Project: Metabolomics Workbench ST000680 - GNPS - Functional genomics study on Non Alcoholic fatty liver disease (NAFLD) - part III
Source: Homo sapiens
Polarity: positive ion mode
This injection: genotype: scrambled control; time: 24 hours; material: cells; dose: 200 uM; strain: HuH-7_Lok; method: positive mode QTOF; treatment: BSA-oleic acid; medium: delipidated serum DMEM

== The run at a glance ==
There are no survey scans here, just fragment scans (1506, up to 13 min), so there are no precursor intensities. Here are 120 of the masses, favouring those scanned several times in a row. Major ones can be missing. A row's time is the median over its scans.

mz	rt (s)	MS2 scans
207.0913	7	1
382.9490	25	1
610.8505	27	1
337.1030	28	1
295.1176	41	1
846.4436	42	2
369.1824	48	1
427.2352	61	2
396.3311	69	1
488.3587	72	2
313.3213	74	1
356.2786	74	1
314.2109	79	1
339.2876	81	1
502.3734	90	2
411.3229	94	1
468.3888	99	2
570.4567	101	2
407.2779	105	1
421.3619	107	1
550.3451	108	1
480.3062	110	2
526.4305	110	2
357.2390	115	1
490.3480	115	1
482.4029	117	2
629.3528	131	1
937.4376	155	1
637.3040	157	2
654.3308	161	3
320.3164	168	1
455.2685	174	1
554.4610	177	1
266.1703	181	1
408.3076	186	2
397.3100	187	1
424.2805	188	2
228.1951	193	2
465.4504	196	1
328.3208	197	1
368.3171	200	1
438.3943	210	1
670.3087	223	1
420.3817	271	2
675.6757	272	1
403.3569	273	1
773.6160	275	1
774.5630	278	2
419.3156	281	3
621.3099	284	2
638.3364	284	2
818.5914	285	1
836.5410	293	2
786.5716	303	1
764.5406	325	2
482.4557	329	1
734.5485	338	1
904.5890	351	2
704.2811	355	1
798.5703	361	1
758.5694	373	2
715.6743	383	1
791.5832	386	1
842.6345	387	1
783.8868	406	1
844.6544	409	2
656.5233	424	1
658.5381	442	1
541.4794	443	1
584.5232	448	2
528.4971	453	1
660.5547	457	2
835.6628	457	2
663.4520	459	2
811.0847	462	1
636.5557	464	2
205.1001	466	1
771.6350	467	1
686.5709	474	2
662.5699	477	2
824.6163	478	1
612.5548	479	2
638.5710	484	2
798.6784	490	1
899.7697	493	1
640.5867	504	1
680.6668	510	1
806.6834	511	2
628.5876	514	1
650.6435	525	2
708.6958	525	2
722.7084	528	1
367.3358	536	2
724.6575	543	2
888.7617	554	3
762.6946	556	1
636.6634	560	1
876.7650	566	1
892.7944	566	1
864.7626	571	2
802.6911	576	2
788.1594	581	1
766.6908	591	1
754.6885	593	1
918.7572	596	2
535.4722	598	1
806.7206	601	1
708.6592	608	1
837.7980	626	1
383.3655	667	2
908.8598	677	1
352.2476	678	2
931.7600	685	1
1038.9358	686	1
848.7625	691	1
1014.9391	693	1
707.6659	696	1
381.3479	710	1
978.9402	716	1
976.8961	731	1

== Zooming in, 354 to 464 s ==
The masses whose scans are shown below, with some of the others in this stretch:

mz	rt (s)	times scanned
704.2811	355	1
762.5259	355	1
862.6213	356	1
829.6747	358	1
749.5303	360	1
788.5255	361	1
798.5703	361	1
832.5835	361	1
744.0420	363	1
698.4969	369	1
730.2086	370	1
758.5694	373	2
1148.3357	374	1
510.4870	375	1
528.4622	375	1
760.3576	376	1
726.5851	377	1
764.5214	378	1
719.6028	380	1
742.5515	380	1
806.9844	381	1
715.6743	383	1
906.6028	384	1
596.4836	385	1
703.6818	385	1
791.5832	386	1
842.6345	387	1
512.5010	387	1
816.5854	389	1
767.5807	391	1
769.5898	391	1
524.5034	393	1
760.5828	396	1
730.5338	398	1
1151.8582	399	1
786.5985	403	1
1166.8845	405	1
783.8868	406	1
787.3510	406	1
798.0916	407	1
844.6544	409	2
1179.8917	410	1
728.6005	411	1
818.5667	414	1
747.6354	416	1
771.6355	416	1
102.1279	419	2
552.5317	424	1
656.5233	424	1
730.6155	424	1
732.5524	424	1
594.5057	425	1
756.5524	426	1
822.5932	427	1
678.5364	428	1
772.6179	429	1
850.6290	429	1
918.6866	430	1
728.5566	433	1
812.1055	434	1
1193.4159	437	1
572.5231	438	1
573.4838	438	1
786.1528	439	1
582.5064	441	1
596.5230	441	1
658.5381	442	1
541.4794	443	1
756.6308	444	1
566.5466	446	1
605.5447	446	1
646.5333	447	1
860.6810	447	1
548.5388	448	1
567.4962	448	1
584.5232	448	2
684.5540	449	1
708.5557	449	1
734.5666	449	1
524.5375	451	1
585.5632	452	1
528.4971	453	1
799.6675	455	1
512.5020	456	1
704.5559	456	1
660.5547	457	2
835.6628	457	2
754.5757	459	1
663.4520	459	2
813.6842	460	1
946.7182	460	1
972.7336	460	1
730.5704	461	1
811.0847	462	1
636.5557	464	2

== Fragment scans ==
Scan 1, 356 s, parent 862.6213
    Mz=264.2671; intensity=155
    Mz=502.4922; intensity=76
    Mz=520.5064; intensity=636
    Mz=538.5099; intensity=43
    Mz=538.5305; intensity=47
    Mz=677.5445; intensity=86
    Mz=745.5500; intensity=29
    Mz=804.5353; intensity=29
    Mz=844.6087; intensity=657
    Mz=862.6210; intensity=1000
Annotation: A weak lead: Hex2Cer 34:1;O2, C46H87NO13, [M+H]+. (p = 0.65).
Fragment ions:
  264.2671: C18H34N+
  520.5064: C34H66NO2+
  745.5500: C41H77O11+
  844.6087: C46H86NO12+ (H2O lost)
  862.6210: C46H88NO13+ (precursor)

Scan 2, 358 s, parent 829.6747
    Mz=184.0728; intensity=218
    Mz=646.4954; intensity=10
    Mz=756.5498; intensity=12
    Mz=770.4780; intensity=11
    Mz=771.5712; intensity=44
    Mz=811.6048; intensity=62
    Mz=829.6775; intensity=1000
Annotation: Ion formula probably C47H94N2O7P+. This scan alone may not settle the call. (p = 0.70).
Fragment ions:
  184.0728: C5H15NO4P+
  829.6775: C47H94N2O7P+ (precursor)

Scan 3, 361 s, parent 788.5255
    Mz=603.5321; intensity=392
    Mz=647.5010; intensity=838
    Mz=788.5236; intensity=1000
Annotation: The ion is C45H75NO8P+.

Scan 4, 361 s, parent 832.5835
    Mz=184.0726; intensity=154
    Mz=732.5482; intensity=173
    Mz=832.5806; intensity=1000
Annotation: C48H83NO8P+; most likely C48H82NO8P as [M+H]+. No structure assigned. (p = 0.81). Likely class: Glycerophospholipids.
Fragment ions:
  184.0726: C5H15NO4P+
  832.5806: C48H83NO8P+ (precursor)

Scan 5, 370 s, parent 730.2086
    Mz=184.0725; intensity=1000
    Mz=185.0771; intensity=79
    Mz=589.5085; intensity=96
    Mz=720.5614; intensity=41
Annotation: Candidate ion formulas, none certain: C36H37NNaO14+, score 0.19. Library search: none.

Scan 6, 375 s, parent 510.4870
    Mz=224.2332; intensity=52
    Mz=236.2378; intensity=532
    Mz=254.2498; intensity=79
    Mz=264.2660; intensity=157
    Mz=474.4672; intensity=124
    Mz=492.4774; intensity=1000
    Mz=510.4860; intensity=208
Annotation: A weak lead: Cer 32:1;O2, C32H63NO3, [M+H]+. (p = 0.65).
Fragment ions:
  236.2378: C16H30N+
  474.4672: C32H60NO+ (2 H2O lost)
  492.4774: C32H62NO2+ (H2O lost)
  510.4860: C32H64NO3+ (precursor)

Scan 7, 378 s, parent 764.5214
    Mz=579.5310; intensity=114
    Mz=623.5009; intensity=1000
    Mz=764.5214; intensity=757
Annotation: The ion is C43H75NO8P+.

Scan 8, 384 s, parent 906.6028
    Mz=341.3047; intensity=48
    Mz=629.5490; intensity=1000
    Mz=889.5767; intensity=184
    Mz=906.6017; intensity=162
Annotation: A weak lead: PI 38:3, C47H85O13P, [M+NH4]+. (p = 0.50).
Fragment ions:
  341.3047: C21H41O3+
  629.5490: C41H73O4+
  889.5767: C47H86O13P+ (NH3 lost)
  906.6017: C47H89NO13P+ (precursor)

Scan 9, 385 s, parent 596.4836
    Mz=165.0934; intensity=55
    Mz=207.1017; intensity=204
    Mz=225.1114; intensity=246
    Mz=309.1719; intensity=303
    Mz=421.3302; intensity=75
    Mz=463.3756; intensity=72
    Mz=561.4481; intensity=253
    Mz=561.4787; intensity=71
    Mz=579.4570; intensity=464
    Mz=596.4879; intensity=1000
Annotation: Ion formula probably C35H66NO6+. (p = 0.66).
Fragment ions:
  207.1017: C12H15O3+
  225.1114: C12H17O4+
  421.3302: C26H45O4+
  463.3756: C29H51O4+
  561.4481: C35H61O5+ (H2O + NH3 lost)
  579.4570: C35H63O6+ (NH3 lost)
  596.4879: C35H66NO6+ (precursor)

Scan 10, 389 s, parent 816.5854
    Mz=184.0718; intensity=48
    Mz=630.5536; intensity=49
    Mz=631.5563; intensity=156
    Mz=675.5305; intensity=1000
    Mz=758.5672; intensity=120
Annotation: Ion formula probably C48H83NO7P+. (p = 0.89). Likely class: Glycerophospholipids. This scan alone may not settle the call.
Fragment ions:
  184.0718: C5H15NO4P+
  630.5536: C37H77NO4P+

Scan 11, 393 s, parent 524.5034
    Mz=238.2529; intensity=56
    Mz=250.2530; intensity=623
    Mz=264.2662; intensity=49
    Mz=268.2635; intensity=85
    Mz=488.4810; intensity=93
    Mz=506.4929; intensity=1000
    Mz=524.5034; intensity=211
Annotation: A weak lead: Cer 33:1;O2, C33H65NO3, [M+H]+. (p = 0.52).
Fragment ions:
  238.2529: C16H32N+
  250.2530: C17H32N+
  268.2635: C17H34NO+
  488.4810: C33H62NO+ (2 H2O lost)
  506.4929: C33H64NO2+ (H2O lost)
  524.5034: C33H66NO3+ (precursor)

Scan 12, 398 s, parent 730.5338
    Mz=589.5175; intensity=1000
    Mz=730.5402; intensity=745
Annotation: Ion formula probably C40H77NO8P+. (p = 0.88). Likely class: Glycerophospholipids.
Fragment ions:
  589.5175: C38H69O4+
  730.5402: C40H77NO8P+ (precursor)

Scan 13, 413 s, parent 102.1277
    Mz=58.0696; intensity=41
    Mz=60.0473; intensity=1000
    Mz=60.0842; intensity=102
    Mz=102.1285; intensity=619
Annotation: Ion formula probably C6H16N+.

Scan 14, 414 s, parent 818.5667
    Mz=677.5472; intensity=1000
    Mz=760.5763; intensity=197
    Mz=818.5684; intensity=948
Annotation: The ion is C47H81NO8P+.

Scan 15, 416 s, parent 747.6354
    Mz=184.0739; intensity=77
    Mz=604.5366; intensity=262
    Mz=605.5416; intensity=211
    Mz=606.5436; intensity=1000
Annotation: Candidate ion formulas, none certain: C42H88N2O6P+, score 0.31. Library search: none.

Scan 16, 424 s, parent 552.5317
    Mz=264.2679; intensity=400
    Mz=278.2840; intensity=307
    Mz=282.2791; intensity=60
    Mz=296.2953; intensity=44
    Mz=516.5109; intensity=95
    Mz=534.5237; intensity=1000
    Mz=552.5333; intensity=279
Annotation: ceramide; Cer 35:1;O2; C35H69NO3; [M+H]+.
Fragment ions:
  264.2679: C18H34N+
  278.2840: C19H36N+
  282.2791: C18H36NO+
  296.2953: C19H38NO+
  516.5109: C35H66NO+ (2 H2O lost)
  534.5237: C35H68NO2+ (H2O lost)
  552.5333: C35H70NO3+ (precursor)

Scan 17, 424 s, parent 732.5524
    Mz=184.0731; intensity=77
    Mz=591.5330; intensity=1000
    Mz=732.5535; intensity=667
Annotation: The ion is C40H79NO8P+. (p = 0.99). Likely class: Glycerophospholipids.
Fragment ions:
  184.0731: C5H15NO4P+
  591.5330: C38H71O4+
  732.5535: C40H79NO8P+ (precursor)

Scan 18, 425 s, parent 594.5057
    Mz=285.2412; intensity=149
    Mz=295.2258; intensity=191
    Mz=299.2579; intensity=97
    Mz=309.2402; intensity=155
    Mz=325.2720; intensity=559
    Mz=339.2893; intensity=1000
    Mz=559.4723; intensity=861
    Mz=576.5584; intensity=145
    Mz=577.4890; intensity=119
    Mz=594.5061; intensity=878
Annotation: Level 3: DG 33:3 | C36H64O5 | [M+NH4]+. Only the total of carbons and double bonds is known.
Fragment ions:
  285.2412: C17H33O3+
  295.2258: C18H31O3+
  299.2579: C18H35O3+
  309.2402: C19H33O3+
  325.2720: C20H37O3+
  339.2893: C21H39O3+
  559.4723: C36H63O4+ (H2O + NH3 lost)
  594.5061: C36H68NO5+ (precursor)

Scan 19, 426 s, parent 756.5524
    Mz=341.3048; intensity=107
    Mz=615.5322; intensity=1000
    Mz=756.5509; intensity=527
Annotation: The ion is C42H79NO8P+. (p = 1.00). Likely class: Glycerophospholipids.
Fragment ions:
  341.3048: C21H41O3+
  615.5322: C40H71O4+
  756.5509: C42H79NO8P+ (precursor)

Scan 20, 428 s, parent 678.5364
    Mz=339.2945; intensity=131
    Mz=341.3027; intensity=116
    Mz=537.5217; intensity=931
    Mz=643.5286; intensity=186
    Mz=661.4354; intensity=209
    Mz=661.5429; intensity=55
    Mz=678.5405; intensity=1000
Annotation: C37H77NO7P+; most likely C37H76NO7P as [M+H]+. No structure assigned. (p = 0.93). Likely class: Glycerophospholipids.
Fragment ions:
  341.3027: C21H41O3+
  537.5217: C35H69O3+
  678.5405: C37H77NO7P+ (precursor)

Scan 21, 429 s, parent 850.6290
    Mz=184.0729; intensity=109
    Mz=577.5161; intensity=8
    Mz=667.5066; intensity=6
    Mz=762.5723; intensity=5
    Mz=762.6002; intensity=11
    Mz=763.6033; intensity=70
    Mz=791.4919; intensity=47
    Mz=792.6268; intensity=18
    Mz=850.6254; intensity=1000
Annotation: Formula only (level 4): ion C49H89NO8P+; adduct uncertain.
Fragment ions:
  184.0729: C5H15NO4P+
  577.5161: C37H69O4+
  667.5066: C39H72O6P+
  792.6268: C47H87NO6P+ (C2H2O2 lost)
  850.6254: C49H89NO8P+ (precursor)

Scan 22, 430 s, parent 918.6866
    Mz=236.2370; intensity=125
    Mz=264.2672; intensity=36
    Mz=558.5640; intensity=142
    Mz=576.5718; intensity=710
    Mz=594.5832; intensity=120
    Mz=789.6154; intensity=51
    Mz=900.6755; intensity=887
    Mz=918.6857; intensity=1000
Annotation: C50H96NO13+; most likely C50H95NO13 as [M+H]+. No structure assigned. (p = 1.00).
Fragment ions:
  236.2370: C16H30N+
  264.2672: C18H34N+
  576.5718: C38H74NO2+
  594.5832: C38H76NO3+
  900.6755: C50H94NO12+ (H2O lost)
  918.6857: C50H96NO13+ (precursor)

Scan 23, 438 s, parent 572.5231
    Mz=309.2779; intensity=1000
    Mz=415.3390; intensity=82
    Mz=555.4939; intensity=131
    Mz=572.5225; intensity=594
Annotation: C34H70NO5+; most likely C34H66O5 as [M+NH4]+. No structure assigned. (p = 0.99). Likely class: Fatty Acyls.
Candidates for C34H66O5 [M+NH4]+, with the chance of each:
  CCCCCCCCC=CCCCCCCCC(=O)OCCOCCOCCOCCCCCCCCCC (in silico), p=0.20
  not listed, p=0.80
Fragment ions:
  309.2779: C20H37O2+
  415.3390: C24H47O5+
  555.4939: C34H67O5+ (NH3 lost)
  572.5225: C34H70NO5+ (precursor)

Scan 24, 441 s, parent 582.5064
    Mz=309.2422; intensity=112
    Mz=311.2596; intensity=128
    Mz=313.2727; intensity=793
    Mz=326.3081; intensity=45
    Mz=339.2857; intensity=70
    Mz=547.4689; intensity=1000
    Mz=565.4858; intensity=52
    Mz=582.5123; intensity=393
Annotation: Ion formula probably C35H68NO5+.
Fragment ions:
  309.2422: C19H33O3+
  313.2727: C19H37O3+
  547.4689: C35H63O4+ (H2O + NH3 lost)
  565.4858: C35H65O5+ (NH3 lost)
  582.5123: C35H68NO5+ (precursor)

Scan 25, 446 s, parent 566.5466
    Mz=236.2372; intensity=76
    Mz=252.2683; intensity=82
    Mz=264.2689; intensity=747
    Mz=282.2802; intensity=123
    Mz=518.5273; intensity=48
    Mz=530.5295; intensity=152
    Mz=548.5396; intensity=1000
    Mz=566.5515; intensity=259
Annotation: Level 3: Cer 18:1;O2/18:0 | C36H71NO3 | [M+H]+.
Fragment ions:
  236.2372: C16H30N+
  252.2683: C17H34N+
  264.2689: C18H34N+
  282.2802: C18H36NO+
  518.5273: C35H68NO+ (CH4O2 lost)
  530.5295: C36H68NO+ (2 H2O lost)
  548.5396: C36H70NO2+ (H2O lost)
  566.5515: C36H72NO3+ (precursor)

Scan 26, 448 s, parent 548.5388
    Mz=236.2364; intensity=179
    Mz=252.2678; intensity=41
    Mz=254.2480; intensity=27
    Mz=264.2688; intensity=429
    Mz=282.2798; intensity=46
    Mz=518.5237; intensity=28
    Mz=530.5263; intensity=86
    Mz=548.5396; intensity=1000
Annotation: Elutes with scan 25, and together they fit one molecule, C36H71NO3, as [M+H]+ there and [M+H-H2O]+ here. That would make the ion C36H70NO2+.
Fragment ions:
  236.2364: C16H30N+
  252.2678: C17H34N+
  254.2480: C16H32NO+
  264.2688: C18H34N+
  282.2798: C18H36NO+
  530.5263: C36H68NO+ (H2O lost)
  548.5396: C36H70NO2+ (precursor)

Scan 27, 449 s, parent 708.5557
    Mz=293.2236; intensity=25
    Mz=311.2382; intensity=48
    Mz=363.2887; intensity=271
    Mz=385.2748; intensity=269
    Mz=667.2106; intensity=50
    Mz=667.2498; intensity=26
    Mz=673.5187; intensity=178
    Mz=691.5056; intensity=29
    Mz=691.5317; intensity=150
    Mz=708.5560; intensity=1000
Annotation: diacylglycerol; DG 20:3_22:6; C45H70O5; [M+NH4]+.
Fragment ions:
  311.2382: C22H31O+
  363.2887: C23H39O3+
  385.2748: C25H37O3+
  673.5187: C45H69O4+ (H2O + NH3 lost)
  691.5317: C45H71O5+ (NH3 lost)
  708.5560: C45H74NO5+ (precursor)

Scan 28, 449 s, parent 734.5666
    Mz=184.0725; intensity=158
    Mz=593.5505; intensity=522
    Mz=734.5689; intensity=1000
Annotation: The ion is C40H81NO8P+. (p = 0.99). Likely class: Glycerophospholipids.
Fragment ions:
  184.0725: C5H15NO4P+
  593.5505: C38H73O4+
  734.5689: C40H81NO8P+ (precursor)

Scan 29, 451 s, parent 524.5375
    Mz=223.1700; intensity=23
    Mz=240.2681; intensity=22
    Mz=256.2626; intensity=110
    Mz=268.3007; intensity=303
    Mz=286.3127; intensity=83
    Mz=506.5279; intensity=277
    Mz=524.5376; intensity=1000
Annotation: C34H70NO2+; most likely C34H69NO2 as [M+H]+. No structure assigned. (p = 0.98).
Fragment ions:
  240.2681: C16H34N+
  256.2626: C16H34NO+
  268.3007: C18H38N+
  506.5279: C34H68NO+ (H2O lost)
  524.5376: C34H70NO2+ (precursor)

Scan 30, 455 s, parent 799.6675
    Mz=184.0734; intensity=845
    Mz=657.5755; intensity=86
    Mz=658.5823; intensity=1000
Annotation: Lipid: SM 41:2;O2 (C46H91N2O6P, [M+H]+). Sum composition; the individual chains are not resolved.
Fragment ions:
  184.0734: C5H15NO4P+

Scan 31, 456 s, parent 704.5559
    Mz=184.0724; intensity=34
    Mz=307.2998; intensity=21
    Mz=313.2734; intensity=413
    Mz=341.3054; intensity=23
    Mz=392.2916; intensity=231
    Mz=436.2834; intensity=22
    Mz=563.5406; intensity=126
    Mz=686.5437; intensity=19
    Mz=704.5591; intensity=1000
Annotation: The ion is C39H79NO7P+. (p = 1.00). Likely class: Glycerophospholipids.
Fragment ions:
  184.0724: C5H15NO4P+
  307.2998: C21H39O+
  313.2734: C19H37O3+
  341.3054: C21H41O3+
  392.2916: C20H43NO4P+
  436.2834: C21H43NO6P+
  563.5406: C37H71O3+
  686.5437: C39H77NO6P+ (H2O lost)
  704.5591: C39H79NO7P+ (precursor)

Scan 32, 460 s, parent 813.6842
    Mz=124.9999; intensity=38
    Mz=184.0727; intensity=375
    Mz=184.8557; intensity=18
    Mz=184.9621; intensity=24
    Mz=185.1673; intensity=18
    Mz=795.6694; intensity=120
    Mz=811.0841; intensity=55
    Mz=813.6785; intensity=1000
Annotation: Level 3: SM 42:2;O2 | C47H93N2O6P | [M+H]+. Sum composition; the individual chains are not resolved.
Fragment ions:
  124.9999: C2H6O4P+
  184.0727: C5H15NO4P+
  795.6694: C47H92N2O5P+ (H2O lost)
  813.6785: C47H94N2O6P+ (precursor)

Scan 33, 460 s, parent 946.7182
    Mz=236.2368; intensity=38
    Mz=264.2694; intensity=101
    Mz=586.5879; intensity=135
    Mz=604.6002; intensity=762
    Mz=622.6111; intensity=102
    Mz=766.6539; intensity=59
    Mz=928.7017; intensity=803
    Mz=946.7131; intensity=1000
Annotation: C52H100NO13+; most likely C52H99NO13 as [M+H]+. No structure assigned. (p = 1.00). Likely class: Sphingolipids.
Fragment ions:
  236.2368: C16H30N+
  264.2694: C18H34N+
  586.5879: C40H76NO+
  604.6002: C40H78NO2+
  622.6111: C40H80NO3+
  766.6539: C46H88NO7+
  928.7017: C52H98NO12+ (H2O lost)
  946.7131: C52H100NO13+ (precursor)

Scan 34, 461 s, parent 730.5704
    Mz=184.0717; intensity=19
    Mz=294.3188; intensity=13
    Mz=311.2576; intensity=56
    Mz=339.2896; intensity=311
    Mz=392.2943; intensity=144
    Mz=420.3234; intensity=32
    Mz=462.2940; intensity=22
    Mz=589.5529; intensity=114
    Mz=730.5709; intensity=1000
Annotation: The ion is C41H81NO7P+. (p = 1.00). Likely class: Glycerophospholipids.
Fragment ions:
  184.0717: C5H15NO4P+
  311.2576: C19H35O3+
  339.2896: C21H39O3+
  420.3234: C22H47NO4P+
  462.2940: C23H45NO6P+
  589.5529: C39H73O3+
  730.5709: C41H81NO7P+ (precursor)

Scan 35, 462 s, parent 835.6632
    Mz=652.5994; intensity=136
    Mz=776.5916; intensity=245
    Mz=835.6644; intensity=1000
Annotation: Appears at about the same time as scan 32, and together they fit one molecule, C47H93N2O6P, as [M+H]+ there and [M+Na]+ here. Likely the lipid SM 42:2;O2 (C47H93N2O6P, [M+Na]+). (p = 0.81).
Fragment ions:
  776.5916: C44H84NNaO6P+ (C3H9N lost)
  835.6644: C47H93N2NaO6P+ (precursor)

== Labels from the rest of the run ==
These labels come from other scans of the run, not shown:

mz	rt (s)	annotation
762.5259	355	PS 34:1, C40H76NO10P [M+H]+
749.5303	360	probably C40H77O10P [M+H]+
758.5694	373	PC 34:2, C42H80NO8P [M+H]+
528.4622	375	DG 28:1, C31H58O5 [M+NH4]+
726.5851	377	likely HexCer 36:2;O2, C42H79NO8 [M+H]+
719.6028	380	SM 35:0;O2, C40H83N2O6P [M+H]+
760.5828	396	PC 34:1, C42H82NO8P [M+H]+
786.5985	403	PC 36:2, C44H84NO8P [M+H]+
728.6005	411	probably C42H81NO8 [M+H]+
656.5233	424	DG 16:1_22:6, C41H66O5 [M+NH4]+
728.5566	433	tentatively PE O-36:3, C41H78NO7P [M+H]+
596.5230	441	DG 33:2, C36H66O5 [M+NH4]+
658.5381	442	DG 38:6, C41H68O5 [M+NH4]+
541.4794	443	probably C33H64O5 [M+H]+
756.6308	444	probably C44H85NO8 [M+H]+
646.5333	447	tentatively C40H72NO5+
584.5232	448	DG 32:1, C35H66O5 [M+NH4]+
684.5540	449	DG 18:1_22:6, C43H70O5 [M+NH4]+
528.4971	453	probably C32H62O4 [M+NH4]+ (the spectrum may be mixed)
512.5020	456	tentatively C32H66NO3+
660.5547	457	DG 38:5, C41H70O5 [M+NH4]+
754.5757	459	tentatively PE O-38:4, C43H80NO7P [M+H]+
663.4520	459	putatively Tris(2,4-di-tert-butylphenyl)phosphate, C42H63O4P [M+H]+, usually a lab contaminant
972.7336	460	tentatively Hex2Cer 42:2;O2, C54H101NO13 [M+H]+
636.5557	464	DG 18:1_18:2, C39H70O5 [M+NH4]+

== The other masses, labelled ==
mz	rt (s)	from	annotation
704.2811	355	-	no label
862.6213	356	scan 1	tentatively Hex2Cer 34:1;O2, C46H87NO13 [M+H]+
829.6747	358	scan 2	tentatively C47H94N2O7P+
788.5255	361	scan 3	probably C45H75NO8P+
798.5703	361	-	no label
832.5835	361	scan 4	probably C48H82NO8P [M+H]+
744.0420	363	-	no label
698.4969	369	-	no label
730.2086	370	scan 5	no label
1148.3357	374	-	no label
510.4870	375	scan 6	tentatively Cer 32:1;O2, C32H63NO3 [M+H]+
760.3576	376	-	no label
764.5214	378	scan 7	probably C43H75NO8P+
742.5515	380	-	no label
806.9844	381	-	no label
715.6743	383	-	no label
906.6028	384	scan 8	tentatively PI 38:3, C47H85O13P [M+NH4]+
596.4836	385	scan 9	tentatively C35H66NO6+
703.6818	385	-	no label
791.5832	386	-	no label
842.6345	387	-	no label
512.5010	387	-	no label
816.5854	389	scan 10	tentatively C48H83NO7P+
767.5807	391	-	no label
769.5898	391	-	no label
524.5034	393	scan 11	tentatively Cer 33:1;O2, C33H65NO3 [M+H]+
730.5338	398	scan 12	tentatively C40H77NO8P+
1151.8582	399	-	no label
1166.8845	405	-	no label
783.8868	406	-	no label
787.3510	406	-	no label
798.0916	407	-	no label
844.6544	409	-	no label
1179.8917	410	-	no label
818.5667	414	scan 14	probably C47H81NO8P+
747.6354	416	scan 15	no label
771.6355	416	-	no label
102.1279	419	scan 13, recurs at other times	tentatively C6H16N+ (perhaps background, or a peak's tail)
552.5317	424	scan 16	Cer 35:1;O2, C35H69NO3 [M+H]+
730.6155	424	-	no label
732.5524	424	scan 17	C40H79NO8P+
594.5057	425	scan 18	DG 33:3, C36H64O5 [M+NH4]+
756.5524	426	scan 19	C42H79NO8P+
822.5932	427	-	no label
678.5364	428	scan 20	probably C37H76NO7P [M+H]+
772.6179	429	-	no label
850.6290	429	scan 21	C49H89NO8P+
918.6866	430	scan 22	probably C50H95NO13 [M+H]+
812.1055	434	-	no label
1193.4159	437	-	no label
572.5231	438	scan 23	probably C34H66O5 [M+NH4]+
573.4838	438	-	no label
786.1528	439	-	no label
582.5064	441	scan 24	tentatively C35H68NO5+
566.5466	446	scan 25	Cer 18:1;O2/18:0, C36H71NO3 [M+H]+
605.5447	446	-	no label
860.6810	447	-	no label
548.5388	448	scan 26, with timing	probably [M+H-H2O]+ of the molecule that gives 566.5466 (Cer 18:1;O2/18:0)
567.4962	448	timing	probably [M+H]+ of the molecule that gives 584.5232 (DG 32:1)
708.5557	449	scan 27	DG 20:3_22:6, C45H70O5 [M+NH4]+
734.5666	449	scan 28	C40H81NO8P+
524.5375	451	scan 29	probably C34H69NO2 [M+H]+
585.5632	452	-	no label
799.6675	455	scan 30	SM 41:2;O2, C46H91N2O6P [M+H]+
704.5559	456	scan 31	C39H79NO7P+
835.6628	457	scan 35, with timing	probably [M+Na]+ of the molecule that gives 813.6842 (SM 42:2;O2)
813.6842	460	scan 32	SM 42:2;O2, C47H93N2O6P [M+H]+
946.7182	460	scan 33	probably C52H99NO13 [M+H]+
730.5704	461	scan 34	C41H81NO7P+
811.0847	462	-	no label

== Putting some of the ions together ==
- At 446 s, 2 masses probably come from one molecule, Cer 18:1;O2/18:0 (C36H71NO3): 566.5466 [M+H]+ and 548.5388 [M+H-H2O]+.
- At 448 s, 2 masses probably come from one molecule, DG 32:1 (C35H66O5): 584.5232 [M+NH4]+ and 567.4962 [M+H]+.
- At 460 s, 2 masses probably come from one molecule, SM 42:2;O2 (C47H93N2O6P): 813.6842 [M+H]+ and 835.6628 [M+Na]+.